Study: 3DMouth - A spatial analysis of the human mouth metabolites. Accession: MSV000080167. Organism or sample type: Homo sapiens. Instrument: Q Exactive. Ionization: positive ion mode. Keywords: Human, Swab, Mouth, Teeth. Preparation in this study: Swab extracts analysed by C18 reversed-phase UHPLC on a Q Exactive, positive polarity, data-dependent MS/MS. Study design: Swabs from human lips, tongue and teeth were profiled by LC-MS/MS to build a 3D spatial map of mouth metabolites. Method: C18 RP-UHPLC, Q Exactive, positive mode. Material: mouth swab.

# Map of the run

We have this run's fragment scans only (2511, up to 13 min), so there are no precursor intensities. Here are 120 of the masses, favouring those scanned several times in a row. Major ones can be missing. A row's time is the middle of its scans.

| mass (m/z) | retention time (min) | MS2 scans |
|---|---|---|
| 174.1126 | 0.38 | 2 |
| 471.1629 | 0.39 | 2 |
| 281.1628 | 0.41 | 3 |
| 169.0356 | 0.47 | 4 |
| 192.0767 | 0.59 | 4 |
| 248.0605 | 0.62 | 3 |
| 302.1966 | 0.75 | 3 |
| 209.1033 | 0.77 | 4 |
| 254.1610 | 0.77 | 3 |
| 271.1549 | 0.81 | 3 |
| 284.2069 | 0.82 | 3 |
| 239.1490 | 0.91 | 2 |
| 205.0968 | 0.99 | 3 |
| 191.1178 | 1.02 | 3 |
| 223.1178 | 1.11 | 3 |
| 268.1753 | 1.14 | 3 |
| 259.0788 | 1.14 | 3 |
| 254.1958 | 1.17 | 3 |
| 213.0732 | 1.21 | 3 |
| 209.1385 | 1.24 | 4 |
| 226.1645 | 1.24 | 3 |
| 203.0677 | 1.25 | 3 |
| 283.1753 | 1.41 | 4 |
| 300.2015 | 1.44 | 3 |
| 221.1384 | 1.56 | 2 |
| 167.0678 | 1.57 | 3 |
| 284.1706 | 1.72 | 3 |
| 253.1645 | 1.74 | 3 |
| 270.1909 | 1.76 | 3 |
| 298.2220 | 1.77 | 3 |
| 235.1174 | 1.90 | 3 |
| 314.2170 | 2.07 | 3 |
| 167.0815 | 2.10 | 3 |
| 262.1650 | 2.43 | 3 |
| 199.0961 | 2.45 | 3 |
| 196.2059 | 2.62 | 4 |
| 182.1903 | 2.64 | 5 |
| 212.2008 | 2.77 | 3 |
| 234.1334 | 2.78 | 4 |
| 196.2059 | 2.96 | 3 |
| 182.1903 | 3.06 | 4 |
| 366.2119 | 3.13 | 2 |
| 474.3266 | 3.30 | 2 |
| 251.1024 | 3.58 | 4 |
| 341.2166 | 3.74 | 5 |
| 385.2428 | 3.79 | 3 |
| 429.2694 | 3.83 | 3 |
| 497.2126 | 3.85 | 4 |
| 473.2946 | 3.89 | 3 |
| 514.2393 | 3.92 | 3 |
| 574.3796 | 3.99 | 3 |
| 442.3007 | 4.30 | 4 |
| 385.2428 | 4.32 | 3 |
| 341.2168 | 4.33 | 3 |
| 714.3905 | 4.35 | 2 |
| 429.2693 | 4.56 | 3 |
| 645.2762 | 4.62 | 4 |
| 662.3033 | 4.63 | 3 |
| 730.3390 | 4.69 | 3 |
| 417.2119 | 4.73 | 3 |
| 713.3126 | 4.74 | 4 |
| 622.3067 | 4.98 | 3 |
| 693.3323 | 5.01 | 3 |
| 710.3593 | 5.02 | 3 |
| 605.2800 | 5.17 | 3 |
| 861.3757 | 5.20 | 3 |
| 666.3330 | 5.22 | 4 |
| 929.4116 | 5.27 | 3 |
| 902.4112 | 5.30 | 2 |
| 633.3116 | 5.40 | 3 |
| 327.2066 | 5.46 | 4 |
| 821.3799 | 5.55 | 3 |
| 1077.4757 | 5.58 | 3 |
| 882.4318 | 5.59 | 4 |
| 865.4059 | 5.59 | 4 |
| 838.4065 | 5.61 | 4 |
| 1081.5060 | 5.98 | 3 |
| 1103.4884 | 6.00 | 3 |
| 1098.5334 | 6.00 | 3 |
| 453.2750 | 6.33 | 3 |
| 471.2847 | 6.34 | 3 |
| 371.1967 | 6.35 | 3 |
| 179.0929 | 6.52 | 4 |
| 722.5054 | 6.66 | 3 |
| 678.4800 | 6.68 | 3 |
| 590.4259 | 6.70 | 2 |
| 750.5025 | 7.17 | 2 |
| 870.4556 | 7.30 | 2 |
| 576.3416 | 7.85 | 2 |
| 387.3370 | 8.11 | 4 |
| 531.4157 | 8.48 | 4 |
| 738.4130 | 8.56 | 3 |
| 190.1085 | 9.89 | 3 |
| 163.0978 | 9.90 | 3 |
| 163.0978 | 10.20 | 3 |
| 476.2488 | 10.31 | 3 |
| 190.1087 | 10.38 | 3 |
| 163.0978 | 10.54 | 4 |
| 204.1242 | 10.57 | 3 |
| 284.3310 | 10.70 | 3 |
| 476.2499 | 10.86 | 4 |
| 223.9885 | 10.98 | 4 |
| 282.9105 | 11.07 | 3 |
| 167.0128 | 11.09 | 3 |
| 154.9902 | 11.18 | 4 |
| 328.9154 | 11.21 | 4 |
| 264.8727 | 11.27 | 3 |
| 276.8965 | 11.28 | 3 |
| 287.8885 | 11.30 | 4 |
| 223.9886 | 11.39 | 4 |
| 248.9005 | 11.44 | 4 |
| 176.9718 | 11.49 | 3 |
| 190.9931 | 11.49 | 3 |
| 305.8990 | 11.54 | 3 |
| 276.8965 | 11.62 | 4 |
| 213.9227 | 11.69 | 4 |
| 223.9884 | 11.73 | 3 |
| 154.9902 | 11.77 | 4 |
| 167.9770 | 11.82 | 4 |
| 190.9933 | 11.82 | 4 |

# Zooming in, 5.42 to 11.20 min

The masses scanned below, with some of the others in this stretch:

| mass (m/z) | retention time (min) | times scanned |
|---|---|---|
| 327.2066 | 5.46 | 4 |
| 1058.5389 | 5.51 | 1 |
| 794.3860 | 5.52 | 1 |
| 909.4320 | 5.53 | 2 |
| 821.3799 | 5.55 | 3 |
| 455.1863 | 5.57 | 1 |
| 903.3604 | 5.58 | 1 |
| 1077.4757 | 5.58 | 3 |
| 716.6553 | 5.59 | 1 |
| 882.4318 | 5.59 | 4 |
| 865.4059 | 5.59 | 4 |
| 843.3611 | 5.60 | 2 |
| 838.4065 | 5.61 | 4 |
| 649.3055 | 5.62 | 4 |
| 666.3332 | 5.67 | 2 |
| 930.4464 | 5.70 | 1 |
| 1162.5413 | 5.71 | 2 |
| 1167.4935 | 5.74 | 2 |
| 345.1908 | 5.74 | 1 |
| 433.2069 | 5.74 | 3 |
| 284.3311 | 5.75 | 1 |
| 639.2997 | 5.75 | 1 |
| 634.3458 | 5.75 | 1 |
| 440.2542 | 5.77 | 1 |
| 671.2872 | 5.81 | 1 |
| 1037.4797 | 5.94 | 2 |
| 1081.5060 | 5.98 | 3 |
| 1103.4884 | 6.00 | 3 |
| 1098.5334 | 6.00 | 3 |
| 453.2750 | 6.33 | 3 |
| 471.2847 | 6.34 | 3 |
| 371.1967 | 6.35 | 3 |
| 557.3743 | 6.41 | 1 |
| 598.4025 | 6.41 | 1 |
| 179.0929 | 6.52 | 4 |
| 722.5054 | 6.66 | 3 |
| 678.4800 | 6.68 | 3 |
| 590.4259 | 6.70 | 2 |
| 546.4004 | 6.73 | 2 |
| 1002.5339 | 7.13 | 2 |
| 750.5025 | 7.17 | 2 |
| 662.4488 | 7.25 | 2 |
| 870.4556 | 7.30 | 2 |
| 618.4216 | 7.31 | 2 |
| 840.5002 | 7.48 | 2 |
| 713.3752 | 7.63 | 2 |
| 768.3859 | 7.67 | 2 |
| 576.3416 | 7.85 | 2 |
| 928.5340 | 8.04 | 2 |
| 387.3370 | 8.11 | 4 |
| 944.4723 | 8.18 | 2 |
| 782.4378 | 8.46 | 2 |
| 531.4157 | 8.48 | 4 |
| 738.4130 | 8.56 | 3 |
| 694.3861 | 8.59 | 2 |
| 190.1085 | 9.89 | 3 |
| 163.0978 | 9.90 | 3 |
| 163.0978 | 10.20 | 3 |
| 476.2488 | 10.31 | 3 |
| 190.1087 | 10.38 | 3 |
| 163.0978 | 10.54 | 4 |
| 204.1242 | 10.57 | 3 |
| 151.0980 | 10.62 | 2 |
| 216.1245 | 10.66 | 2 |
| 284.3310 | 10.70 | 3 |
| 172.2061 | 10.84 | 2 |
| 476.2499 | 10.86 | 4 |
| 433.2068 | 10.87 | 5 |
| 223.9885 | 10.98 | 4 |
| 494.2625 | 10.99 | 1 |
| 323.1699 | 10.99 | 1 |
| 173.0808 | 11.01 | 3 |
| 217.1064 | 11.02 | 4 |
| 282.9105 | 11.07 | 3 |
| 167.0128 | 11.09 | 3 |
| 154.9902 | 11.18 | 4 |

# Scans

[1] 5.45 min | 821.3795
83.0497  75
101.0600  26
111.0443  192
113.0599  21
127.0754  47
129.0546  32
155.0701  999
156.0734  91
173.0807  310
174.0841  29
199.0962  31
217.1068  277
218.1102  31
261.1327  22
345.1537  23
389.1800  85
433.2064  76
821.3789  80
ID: Ion formula probably C38H61O19+.
Assigned peaks: 821.3789: precursor; 433.2064: C20H33O10+; 389.1800: C18H29O9+; 217.1068: C10H17O5+; 173.0807: C8H13O4+; 127.0754: C7H11O2+; 111.0443: C6H7O2+; 83.0497: C5H7O+
Chance of each structure for C38H60O19 [M+H]+: 0.18 O=C1CCCCC(=O)OCCOCCOC(=O)CCCCC(=O)OCCOC(=O)CCCCC(=O)OCCOCCOC(=O)CCCCC(=O)OCCOCCO1 (in silico); 0.82 other

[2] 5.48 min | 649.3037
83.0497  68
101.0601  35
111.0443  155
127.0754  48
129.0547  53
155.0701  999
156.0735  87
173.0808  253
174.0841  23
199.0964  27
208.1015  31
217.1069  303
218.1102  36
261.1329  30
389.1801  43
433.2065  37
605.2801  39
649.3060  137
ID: Ion formula probably C30H49O15+.
Assigned peaks: 649.3060: precursor; 389.1801: C18H29O9+; 217.1069: C10H17O5+; 173.0808: C8H13O4+; 129.0547: C6H9O3+; 127.0754: C7H11O2+; 111.0443: C6H7O2+; 83.0497: C5H7O+
Chance of each structure for C30H48O15 [M+H]+: 0.22 O=C1CCCCC(=O)OCCOCCOC(=O)CCCCC(=O)OCCOCCOC(=O)CCCCC(=O)OCCOCCO1 (in silico); 0.78 other

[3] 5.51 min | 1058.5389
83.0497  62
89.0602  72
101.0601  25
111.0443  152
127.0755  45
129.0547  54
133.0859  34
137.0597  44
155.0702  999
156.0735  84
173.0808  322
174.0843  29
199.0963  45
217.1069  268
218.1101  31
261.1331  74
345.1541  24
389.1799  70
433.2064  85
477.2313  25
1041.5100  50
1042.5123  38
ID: Ion formula probably C48H84NO24+.
Assigned peaks: 1041.5100: C48H81O24+ (NH3 lost); 433.2064: C20H33O10+; 389.1799: C18H29O9+; 261.1331: C12H21O6+; 217.1069: C10H17O5+; 199.0963: C10H15O4+; 173.0808: C8H13O4+; 137.0597: C8H9O2+; 129.0547: C6H9O3+; 127.0755: C7H11O2+; 111.0443: C6H7O2+; 89.0602: C4H9O2+; 83.0497: C5H7O+

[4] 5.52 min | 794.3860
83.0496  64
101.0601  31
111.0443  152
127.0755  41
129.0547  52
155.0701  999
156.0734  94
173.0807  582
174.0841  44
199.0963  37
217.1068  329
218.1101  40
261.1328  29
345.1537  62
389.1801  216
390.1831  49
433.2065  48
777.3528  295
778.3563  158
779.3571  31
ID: Ion formula probably C36H60NO18+.
Assigned peaks: 778.3563: C35H56NO18+ (CH4 lost); 777.3528: C36H57O18+ (NH3 lost); 433.2065: C20H33O10+; 389.1801: C18H29O9+; 345.1537: C16H25O8+; 217.1068: C10H17O5+; 173.0807: C8H13O4+; 129.0547: C6H9O3+; 127.0755: C7H11O2+; 111.0443: C6H7O2+; 83.0496: C5H7O+

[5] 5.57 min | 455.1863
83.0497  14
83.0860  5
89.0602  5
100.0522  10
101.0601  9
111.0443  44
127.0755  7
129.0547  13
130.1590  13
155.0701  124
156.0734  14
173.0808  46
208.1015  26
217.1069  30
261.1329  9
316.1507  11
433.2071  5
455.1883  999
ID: Tentatively Lactone G (AA-DEG), O=C1CCCCC(=O)OCCOCCO1 (C10H16O5, [2M+Na]+). This ion alone may not settle the call.
Assigned peaks: 455.1883: precursor; 173.0808: C8H13O4+; 129.0547: C6H9O3+; 127.0755: C7H11O2+; 111.0443: C6H7O2+; 101.0601: C5H9O2+; 89.0602: C4H9O2+; 83.0860: C6H11+; 83.0497: C5H7O+

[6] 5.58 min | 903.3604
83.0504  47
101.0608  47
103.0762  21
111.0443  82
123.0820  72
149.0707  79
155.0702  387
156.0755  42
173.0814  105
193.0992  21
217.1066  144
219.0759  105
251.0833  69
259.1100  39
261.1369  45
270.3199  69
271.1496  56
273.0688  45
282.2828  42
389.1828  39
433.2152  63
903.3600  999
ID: Ion C40H64KO20+, likely [M+K]+ of C40H64O20; structure open. This ion alone may not settle the call.
Assigned peaks: 903.3600: precursor; 389.1828: C18H29O9+; 271.1496: C21H19+; 259.1100: C14H20KO2+; 251.0833: C15H16KO+; 217.1066: C10H17O5+; 193.0992: C10H18KO+; 173.0814: C8H13O4+; 123.0820: C8H11O+; 111.0443: C6H7O2+; 103.0762: C5H11O2+; 101.0608: C5H9O2+; 83.0504: C5H7O+

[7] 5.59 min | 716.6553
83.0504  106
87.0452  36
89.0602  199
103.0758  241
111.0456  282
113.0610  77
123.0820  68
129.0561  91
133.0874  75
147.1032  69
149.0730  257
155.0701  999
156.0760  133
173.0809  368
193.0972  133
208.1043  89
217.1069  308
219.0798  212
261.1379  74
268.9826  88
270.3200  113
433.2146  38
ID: Ion formula probably C46H86NO4+. This spectrum alone may not be enough to confirm it.
Assigned peaks: 173.0809: C8H13O4+; 147.1032: C7H15O3+; 129.0561: C6H9O3+; 123.0820: C8H11O+; 113.0610: C6H9O2+; 111.0456: C6H7O2+; 103.0758: C5H11O2+; 83.0504: C5H7O+
Chance of each structure for C46H82O4 [M+NH4]+: 0.20 CCCCCCCCCCCCCCCC(=O)OC(CO)COC1CCC2(C)C(=CCC3C2CCC2(C)C(C(C)CCCC(C)C)CCC32)C1; 0.80 other

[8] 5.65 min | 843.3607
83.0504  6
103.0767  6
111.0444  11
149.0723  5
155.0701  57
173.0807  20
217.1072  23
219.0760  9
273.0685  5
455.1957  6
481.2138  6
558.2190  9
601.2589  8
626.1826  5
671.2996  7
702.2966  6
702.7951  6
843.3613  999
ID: Ion C38H60NaO19+, likely [M+Na]+ of C38H60O19; structure open. This ion alone may not settle the call.
Assigned peaks: 843.3613: precursor; 481.2138: C17H37O15+; 217.1072: C10H17O5+; 173.0807: C8H13O4+; 111.0444: C6H7O2+; 103.0767: C5H11O2+; 83.0504: C5H7O+

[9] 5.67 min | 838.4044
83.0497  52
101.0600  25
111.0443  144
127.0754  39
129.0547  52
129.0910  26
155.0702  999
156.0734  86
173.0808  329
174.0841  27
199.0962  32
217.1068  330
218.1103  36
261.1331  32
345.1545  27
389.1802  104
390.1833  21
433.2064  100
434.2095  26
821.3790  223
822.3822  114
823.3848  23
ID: Appears at about the same time as scan 8, and together they fit one molecule, C38H60O19, as [M+Na]+ there and [M+NH4]+ here. That would make the ion C38H64NO19+.
Assigned peaks: 822.3822: C37H60NO19+ (CH4 lost); 821.3790: C38H61O19+ (NH3 lost); 433.2064: C20H33O10+; 389.1802: C18H29O9+; 217.1068: C10H17O5+; 173.0808: C8H13O4+; 129.0547: C6H9O3+; 111.0443: C6H7O2+; 83.0497: C5H7O+

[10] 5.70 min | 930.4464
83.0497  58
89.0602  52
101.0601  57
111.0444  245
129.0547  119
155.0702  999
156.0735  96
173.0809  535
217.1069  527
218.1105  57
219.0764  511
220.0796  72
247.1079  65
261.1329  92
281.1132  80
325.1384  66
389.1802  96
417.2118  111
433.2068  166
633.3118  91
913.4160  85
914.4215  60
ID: Ion formula probably C43H68N3O19+.
Assigned peaks: 914.4215: C42H64N3O19+ (CH4 lost); 913.4160: C43H65N2O19+ (NH3 lost); 325.1384: C15H21N2O6+; 281.1132: C13H17N2O5+; 261.1329: C12H21O6+; 247.1079: C13H15N2O3+; 219.0764: C11H11N2O3+; 217.1069: C10H17O5+; 173.0809: C8H13O4+; 129.0547: C6H9O3+; 111.0444: C6H7O2+; 101.0601: C5H9O2+; 89.0602: C4H9O2+; 83.0497: C5H7O+

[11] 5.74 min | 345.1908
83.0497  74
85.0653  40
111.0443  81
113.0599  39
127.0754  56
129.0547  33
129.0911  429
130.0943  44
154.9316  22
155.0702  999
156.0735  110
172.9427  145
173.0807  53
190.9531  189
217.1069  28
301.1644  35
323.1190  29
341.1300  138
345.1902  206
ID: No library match. Formula candidates: C17H29O7+ 0.24.

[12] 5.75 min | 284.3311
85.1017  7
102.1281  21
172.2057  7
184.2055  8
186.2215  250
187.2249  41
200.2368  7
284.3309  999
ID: Ion formula probably C19H42N+.
Assigned peaks: 284.3309: precursor; 186.2215: C12H28N+ (C7H14 lost); 102.1281: C6H16N+ (C13H26 lost)

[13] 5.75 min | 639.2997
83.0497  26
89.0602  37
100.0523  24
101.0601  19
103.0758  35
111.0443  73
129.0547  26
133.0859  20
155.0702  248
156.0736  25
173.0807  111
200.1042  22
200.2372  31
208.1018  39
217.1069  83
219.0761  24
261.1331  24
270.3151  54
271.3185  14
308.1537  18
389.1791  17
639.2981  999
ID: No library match. No formula scored well. By mass alone: 89.0602 C4H9O2+.

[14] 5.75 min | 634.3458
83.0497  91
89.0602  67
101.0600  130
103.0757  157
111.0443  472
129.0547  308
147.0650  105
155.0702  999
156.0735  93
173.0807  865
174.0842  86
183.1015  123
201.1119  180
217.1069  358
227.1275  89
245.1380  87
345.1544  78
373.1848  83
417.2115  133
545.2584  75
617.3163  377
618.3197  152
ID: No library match. Formula candidates: C34H49N3NaO7+ 0.16. By mass alone: 89.0602 C4H9O2+.

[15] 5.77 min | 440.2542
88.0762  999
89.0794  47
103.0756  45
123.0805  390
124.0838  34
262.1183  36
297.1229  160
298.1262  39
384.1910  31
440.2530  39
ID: Ion formula probably C25H34N3O4+.
Assigned peaks: 440.2530: precursor; 297.1229: C17H17N2O3+ (C8H17NO lost); 123.0805: C8H11O+; 103.0756: C5H11O2+; 88.0762: C4H10NO+

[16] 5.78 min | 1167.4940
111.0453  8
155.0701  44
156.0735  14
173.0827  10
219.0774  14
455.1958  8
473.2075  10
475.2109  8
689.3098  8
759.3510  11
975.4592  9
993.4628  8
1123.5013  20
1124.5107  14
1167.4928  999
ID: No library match. No formula scored well. Losses from the precursor: CO2 to 1123.5013. By mass alone: 111.0453 C6H7O2+.

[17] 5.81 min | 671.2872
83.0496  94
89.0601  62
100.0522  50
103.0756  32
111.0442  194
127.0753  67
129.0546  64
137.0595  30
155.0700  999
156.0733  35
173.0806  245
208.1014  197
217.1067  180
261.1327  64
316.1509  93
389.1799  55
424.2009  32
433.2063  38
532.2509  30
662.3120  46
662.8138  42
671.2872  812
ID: Ion C30H48NaO15+, likely [M+Na]+ of C30H48O15; structure open. Class: Carboxylic acids and derivatives. This ion alone may not settle the call.
Assigned peaks: 671.2872: precursor; 173.0806: C8H13O4+; 129.0546: C6H9O3+; 127.0753: C7H11O2+; 111.0442: C6H7O2+; 89.0601: C4H9O2+; 83.0496: C5H7O+

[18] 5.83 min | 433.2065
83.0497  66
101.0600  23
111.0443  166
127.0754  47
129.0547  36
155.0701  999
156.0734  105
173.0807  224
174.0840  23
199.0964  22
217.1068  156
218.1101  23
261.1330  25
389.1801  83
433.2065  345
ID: Tentatively 1,4,7,14,17,20-hexaoxacyclohexacosane-8,13,21,26-tetrone, O=C1CCCCC(=O)OCCOCCOC(=O)CCCCC(=O)OCCOCCO1 (C20H32O10, [M+H]+).
Assigned peaks: 433.2065: precursor; 389.1801: C18H29O9+ (C2H4O lost); 217.1068: C10H17O5+; 173.0807: C8H13O4+; 127.0754: C7H11O2+; 111.0443: C6H7O2+; 83.0497: C5H7O+
Chance of each structure for C20H32O10 [M+H]+: 0.67 1,4,7,14,17,20-hexaoxacyclohexacosane-8,13,21,26-tetrone, O=C1CCCCC(=O)OCCOCCOC(=O)CCCCC(=O)OCCOCCO1; 0.33 other

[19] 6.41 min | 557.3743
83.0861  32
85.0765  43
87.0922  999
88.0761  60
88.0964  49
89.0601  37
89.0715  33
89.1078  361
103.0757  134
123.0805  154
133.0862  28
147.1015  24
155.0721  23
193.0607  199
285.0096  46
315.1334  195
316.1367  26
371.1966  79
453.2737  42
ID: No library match. No formula scored well. By mass alone: 89.1078 C4H13N2+, 88.0761 C4H10NO+, 87.0922 C4H11N2+.

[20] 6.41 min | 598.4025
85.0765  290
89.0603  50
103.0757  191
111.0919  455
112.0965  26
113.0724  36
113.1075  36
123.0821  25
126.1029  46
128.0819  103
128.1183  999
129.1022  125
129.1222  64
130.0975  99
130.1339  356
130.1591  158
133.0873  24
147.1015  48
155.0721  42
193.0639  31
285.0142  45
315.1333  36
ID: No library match. No formula scored well. By mass alone: 130.1591 C8H20N+, 130.1339 C6H16N3+, 111.0919 C6H11N2+, 85.0765 C4H9N2+.

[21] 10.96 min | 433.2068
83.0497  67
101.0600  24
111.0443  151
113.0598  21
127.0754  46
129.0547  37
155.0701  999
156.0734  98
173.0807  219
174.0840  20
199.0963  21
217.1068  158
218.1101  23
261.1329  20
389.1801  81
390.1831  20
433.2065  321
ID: Composition C20H33O10+; not identified further. Class: Carboxylic acids and derivatives. Possibly formed in the source.
Assigned peaks: 433.2065: precursor; 389.1801: C18H29O9+ (C2H4O lost); 217.1068: C10H17O5+; 173.0807: C8H13O4+; 127.0754: C7H11O2+; 111.0443: C6H7O2+; 83.0497: C5H7O+

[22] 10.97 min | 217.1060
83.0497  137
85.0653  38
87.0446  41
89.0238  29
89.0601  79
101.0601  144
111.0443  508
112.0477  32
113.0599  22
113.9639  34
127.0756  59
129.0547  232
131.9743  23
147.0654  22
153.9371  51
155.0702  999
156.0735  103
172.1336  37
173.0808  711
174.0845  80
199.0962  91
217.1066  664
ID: Composition C10H17O5+; not identified further. Possibly formed in the source.
Assigned peaks: 217.1066: precursor; 199.0962: C10H15O4+ (H2O lost); 173.0808: C8H13O4+ (C2H4O lost); 129.0547: C6H9O3+ (C4H8O2 lost); 127.0756: C7H11O2+ (C3H6O3 lost); 111.0443: C6H7O2+ (C4H10O3 lost); 101.0601: C5H9O2+ (C5H8O3 lost); 89.0601: C4H9O2+ (C6H8O3 lost); 87.0446: C4H7O2+ (C6H10O3 lost); 83.0497: C5H7O+ (C5H10O4 lost)

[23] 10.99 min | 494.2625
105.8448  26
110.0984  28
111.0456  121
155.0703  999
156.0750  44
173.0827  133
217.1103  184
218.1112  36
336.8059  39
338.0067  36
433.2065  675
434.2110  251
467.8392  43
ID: Ion C22H40NO11+, likely [M+NH4]+ of C22H36O11; structure open.
Assigned peaks: 433.2065: C20H33O10+ (C2H7NO lost); 173.0827: C8H13O4+; 111.0456: C6H7O2+
Chance of each structure for C22H36O11 [M+NH4]+: 0.09 O=C1CCCCC(=O)OCCOCCOC(=O)CCCCC(=O)OCCOCCOCCO1 (in silico); 0.03 O=C1CCCCC(=O)OCCOC(=O)CCCCC(=O)OCCOCCOCCOCCO1 (in silico); 0.88 other

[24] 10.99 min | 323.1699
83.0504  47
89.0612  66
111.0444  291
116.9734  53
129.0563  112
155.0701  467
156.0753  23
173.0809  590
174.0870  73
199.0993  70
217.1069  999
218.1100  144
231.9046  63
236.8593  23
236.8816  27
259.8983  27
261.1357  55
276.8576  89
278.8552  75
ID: Composition C14H27O8+; not identified further. Class: Fatty Acyls.
Assigned peaks: 261.1357: C12H21O6+ (C2H6O2 lost); 217.1069: C10H17O5+ (C4H10O3 lost); 173.0809: C8H13O4+ (C6H14O4 lost); 129.0563: C6H9O3+ (C8H18O5 lost); 111.0444: C6H7O2+; 89.0612: C4H9O2+; 83.0504: C5H7O+

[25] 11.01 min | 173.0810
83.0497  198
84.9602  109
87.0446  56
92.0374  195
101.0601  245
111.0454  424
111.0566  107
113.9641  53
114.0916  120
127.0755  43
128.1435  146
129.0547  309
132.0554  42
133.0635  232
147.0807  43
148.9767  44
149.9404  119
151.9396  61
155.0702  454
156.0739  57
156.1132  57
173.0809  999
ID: Composition C8H13O4+; not identified further. Possibly formed in the source.
Assigned peaks: 173.0809: precursor; 129.0547: C6H9O3+ (C2H4O lost); 127.0755: C7H11O2+ (CH2O2 lost); 111.0454: C6H7O2+ (C2H6O2 lost); 101.0601: C5H9O2+ (C3H4O2 lost); 87.0446: C4H7O2+ (C4H6O2 lost); 83.0497: C5H7O+ (C3H6O3 lost)

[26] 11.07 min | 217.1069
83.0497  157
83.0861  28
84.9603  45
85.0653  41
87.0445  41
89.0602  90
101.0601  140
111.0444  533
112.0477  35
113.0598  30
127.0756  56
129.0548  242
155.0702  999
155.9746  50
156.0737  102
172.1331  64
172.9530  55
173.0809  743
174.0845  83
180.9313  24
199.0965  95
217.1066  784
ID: Composition C10H17O5+; not identified further.
Assigned peaks: 217.1066: precursor; 199.0965: C10H15O4+ (H2O lost); 173.0809: C8H13O4+ (C2H4O lost); 129.0548: C6H9O3+ (C4H8O2 lost); 127.0756: C7H11O2+ (C3H6O3 lost); 111.0444: C6H7O2+ (C4H10O3 lost); 101.0601: C5H9O2+ (C5H8O3 lost); 89.0602: C4H9O2+ (C6H8O3 lost); 87.0445: C4H7O2+ (C6H10O3 lost); 85.0653: C5H9O+ (C5H8O4 lost); 83.0497: C5H7O+ (C5H10O4 lost)

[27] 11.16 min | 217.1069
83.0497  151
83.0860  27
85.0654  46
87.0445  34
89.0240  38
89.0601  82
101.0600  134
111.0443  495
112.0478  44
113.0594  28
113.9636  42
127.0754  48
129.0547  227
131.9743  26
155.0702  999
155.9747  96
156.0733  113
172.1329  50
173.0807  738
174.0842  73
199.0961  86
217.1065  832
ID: Composition C10H17O5+; not identified further.
Assigned peaks: 217.1065: precursor; 199.0961: C10H15O4+ (H2O lost); 173.0807: C8H13O4+ (C2H4O lost); 129.0547: C6H9O3+ (C4H8O2 lost); 127.0754: C7H11O2+ (C3H6O3 lost); 111.0443: C6H7O2+ (C4H10O3 lost); 101.0600: C5H9O2+ (C5H8O3 lost); 89.0601: C4H9O2+ (C6H8O3 lost); 85.0654: C5H9O+ (C5H8O4 lost); 83.0497: C5H7O+ (C5H10O4 lost)

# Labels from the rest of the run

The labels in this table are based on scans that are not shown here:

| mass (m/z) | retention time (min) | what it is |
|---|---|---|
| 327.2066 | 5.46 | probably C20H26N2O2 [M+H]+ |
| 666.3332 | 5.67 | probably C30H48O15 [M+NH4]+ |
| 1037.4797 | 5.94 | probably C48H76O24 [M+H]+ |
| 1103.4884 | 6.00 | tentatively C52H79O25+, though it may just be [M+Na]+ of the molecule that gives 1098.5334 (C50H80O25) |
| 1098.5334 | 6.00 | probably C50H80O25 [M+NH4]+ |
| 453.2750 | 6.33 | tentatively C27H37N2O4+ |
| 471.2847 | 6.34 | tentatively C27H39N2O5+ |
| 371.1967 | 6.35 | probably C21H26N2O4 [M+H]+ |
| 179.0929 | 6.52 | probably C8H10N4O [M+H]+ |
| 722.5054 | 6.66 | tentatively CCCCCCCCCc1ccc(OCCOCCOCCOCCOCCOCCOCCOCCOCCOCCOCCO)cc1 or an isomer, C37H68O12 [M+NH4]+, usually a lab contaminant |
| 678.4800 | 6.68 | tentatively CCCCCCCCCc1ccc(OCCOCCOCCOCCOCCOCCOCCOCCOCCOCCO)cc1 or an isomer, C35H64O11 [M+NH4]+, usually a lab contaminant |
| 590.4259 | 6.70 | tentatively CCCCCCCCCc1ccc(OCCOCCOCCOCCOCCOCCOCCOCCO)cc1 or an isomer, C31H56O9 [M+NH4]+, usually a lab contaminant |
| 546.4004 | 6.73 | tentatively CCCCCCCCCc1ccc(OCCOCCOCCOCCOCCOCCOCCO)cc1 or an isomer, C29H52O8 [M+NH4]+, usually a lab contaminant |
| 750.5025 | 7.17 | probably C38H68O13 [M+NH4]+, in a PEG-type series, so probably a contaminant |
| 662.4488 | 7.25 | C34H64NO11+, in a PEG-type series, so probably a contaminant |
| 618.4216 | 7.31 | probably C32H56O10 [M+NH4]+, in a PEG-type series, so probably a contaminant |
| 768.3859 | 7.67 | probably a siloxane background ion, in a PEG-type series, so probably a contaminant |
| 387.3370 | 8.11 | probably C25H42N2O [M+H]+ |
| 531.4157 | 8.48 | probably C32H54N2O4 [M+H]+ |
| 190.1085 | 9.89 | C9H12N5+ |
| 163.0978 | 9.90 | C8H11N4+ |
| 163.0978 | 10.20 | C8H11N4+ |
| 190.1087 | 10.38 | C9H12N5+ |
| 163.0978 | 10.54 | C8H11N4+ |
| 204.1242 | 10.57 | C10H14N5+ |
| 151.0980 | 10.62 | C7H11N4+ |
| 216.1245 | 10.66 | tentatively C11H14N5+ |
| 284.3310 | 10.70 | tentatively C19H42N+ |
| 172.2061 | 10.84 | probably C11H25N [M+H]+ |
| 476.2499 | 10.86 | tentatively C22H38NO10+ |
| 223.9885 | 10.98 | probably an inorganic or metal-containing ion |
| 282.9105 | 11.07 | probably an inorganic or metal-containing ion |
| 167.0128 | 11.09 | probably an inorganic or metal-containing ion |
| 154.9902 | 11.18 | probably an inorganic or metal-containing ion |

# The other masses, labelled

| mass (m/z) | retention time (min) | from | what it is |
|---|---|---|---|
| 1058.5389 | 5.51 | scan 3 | tentatively C48H84NO24+, in a PEG-type series, so probably a contaminant |
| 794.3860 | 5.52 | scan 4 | tentatively C36H60NO18+ |
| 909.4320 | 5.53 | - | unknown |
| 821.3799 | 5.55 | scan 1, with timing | probably [M+H]+ of the molecule that gives 838.4065 (C38H60O19) |
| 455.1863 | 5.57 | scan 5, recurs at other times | tentatively Lactone G (AA-DEG), C10H16O5 [2M+Na]+, usually a lab contaminant (perhaps background, or a peak's tail) |
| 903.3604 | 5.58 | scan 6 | probably C40H64O20 [M+K]+ |
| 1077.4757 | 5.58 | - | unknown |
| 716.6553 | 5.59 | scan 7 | tentatively C46H86NO4+ |
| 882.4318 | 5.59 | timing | probably [M+NH4]+ of the molecule that gives 903.3604 (C40H64O20) |
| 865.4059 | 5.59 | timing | probably [M+H]+ of the molecule that gives 903.3604 (C40H64O20) |
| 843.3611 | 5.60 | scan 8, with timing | probably [M+Na]+ of the molecule that gives 838.4065 (C38H60O19) |
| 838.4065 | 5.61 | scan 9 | probably C38H60O19 [M+NH4]+ |
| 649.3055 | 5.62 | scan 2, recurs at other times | tentatively C30H49O15+ (perhaps background, or a peak's tail) |
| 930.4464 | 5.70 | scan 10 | tentatively C43H68N3O19+ |
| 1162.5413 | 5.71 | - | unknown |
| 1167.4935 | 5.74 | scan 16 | unknown |
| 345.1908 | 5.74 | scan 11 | unknown |
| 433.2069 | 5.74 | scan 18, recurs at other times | tentatively 1,4,7,14,17,20-hexaoxacyclohexacosane-8,13,21,26-tetrone, C20H32O10 [M+H]+, usually a lab contaminant (perhaps background, or a peak's tail) |
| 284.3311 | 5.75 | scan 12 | tentatively C19H42N+ |
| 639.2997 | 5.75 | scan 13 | unknown |
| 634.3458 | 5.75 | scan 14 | unknown |
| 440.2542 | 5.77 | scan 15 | tentatively C25H34N3O4+ |
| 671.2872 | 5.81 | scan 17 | probably C30H48O15 [M+Na]+ |
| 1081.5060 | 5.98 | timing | probably [M+H]+ of the molecule that gives 1098.5334 (C50H80O25) |
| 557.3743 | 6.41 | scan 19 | unknown |
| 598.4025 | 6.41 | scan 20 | unknown |
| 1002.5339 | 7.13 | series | likely a PEG-type polymer or detergent, one of a series with steps of C2H4O |
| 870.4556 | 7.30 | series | likely a PEG-type polymer or detergent, one of a series with steps of C2H4O |
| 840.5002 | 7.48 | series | likely a PEG-type polymer or detergent, one of a series with steps of C2H4O |
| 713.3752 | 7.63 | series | likely a PEG-type polymer or detergent, one of a series with steps of C2H4O |
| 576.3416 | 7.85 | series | likely a PEG-type polymer or detergent, one of a series with steps of C2H4O |
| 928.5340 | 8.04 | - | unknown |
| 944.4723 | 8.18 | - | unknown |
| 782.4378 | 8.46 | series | likely a PEG-type polymer or detergent, one of a series with steps of C2H4O |
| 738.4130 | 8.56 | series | likely a PEG-type polymer or detergent, one of a series with steps of C2H4O |
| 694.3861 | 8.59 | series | likely a PEG-type polymer or detergent, one of a series with steps of C2H4O |
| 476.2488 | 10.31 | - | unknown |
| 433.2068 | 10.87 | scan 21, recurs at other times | C20H33O10+ (perhaps background, or a peak's tail) |
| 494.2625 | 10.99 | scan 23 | probably C22H36O11 [M+NH4]+ |
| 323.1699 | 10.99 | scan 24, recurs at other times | C14H27O8+ (perhaps background, or a peak's tail) |
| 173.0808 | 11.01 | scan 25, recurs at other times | C8H13O4+ (perhaps background, or a peak's tail) |
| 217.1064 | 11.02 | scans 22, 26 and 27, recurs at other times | C10H17O5+ (perhaps background, or a peak's tail) |

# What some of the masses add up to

- At 5.58 min, 3 masses probably come from one molecule, C40H64O20: 903.3604 [M+K]+, 865.4059 [M+H]+ and 882.4318 [M+NH4]+.
- At 5.61 min, 3 masses probably come from one molecule, C38H60O19: 838.4065 [M+NH4]+, 821.3799 [M+H]+ and 843.3611 [M+Na]+.
- At 6.00 min, 2 masses probably come from one molecule, C50H80O25: 1098.5334 [M+NH4]+ and 1081.5060 [M+H]+.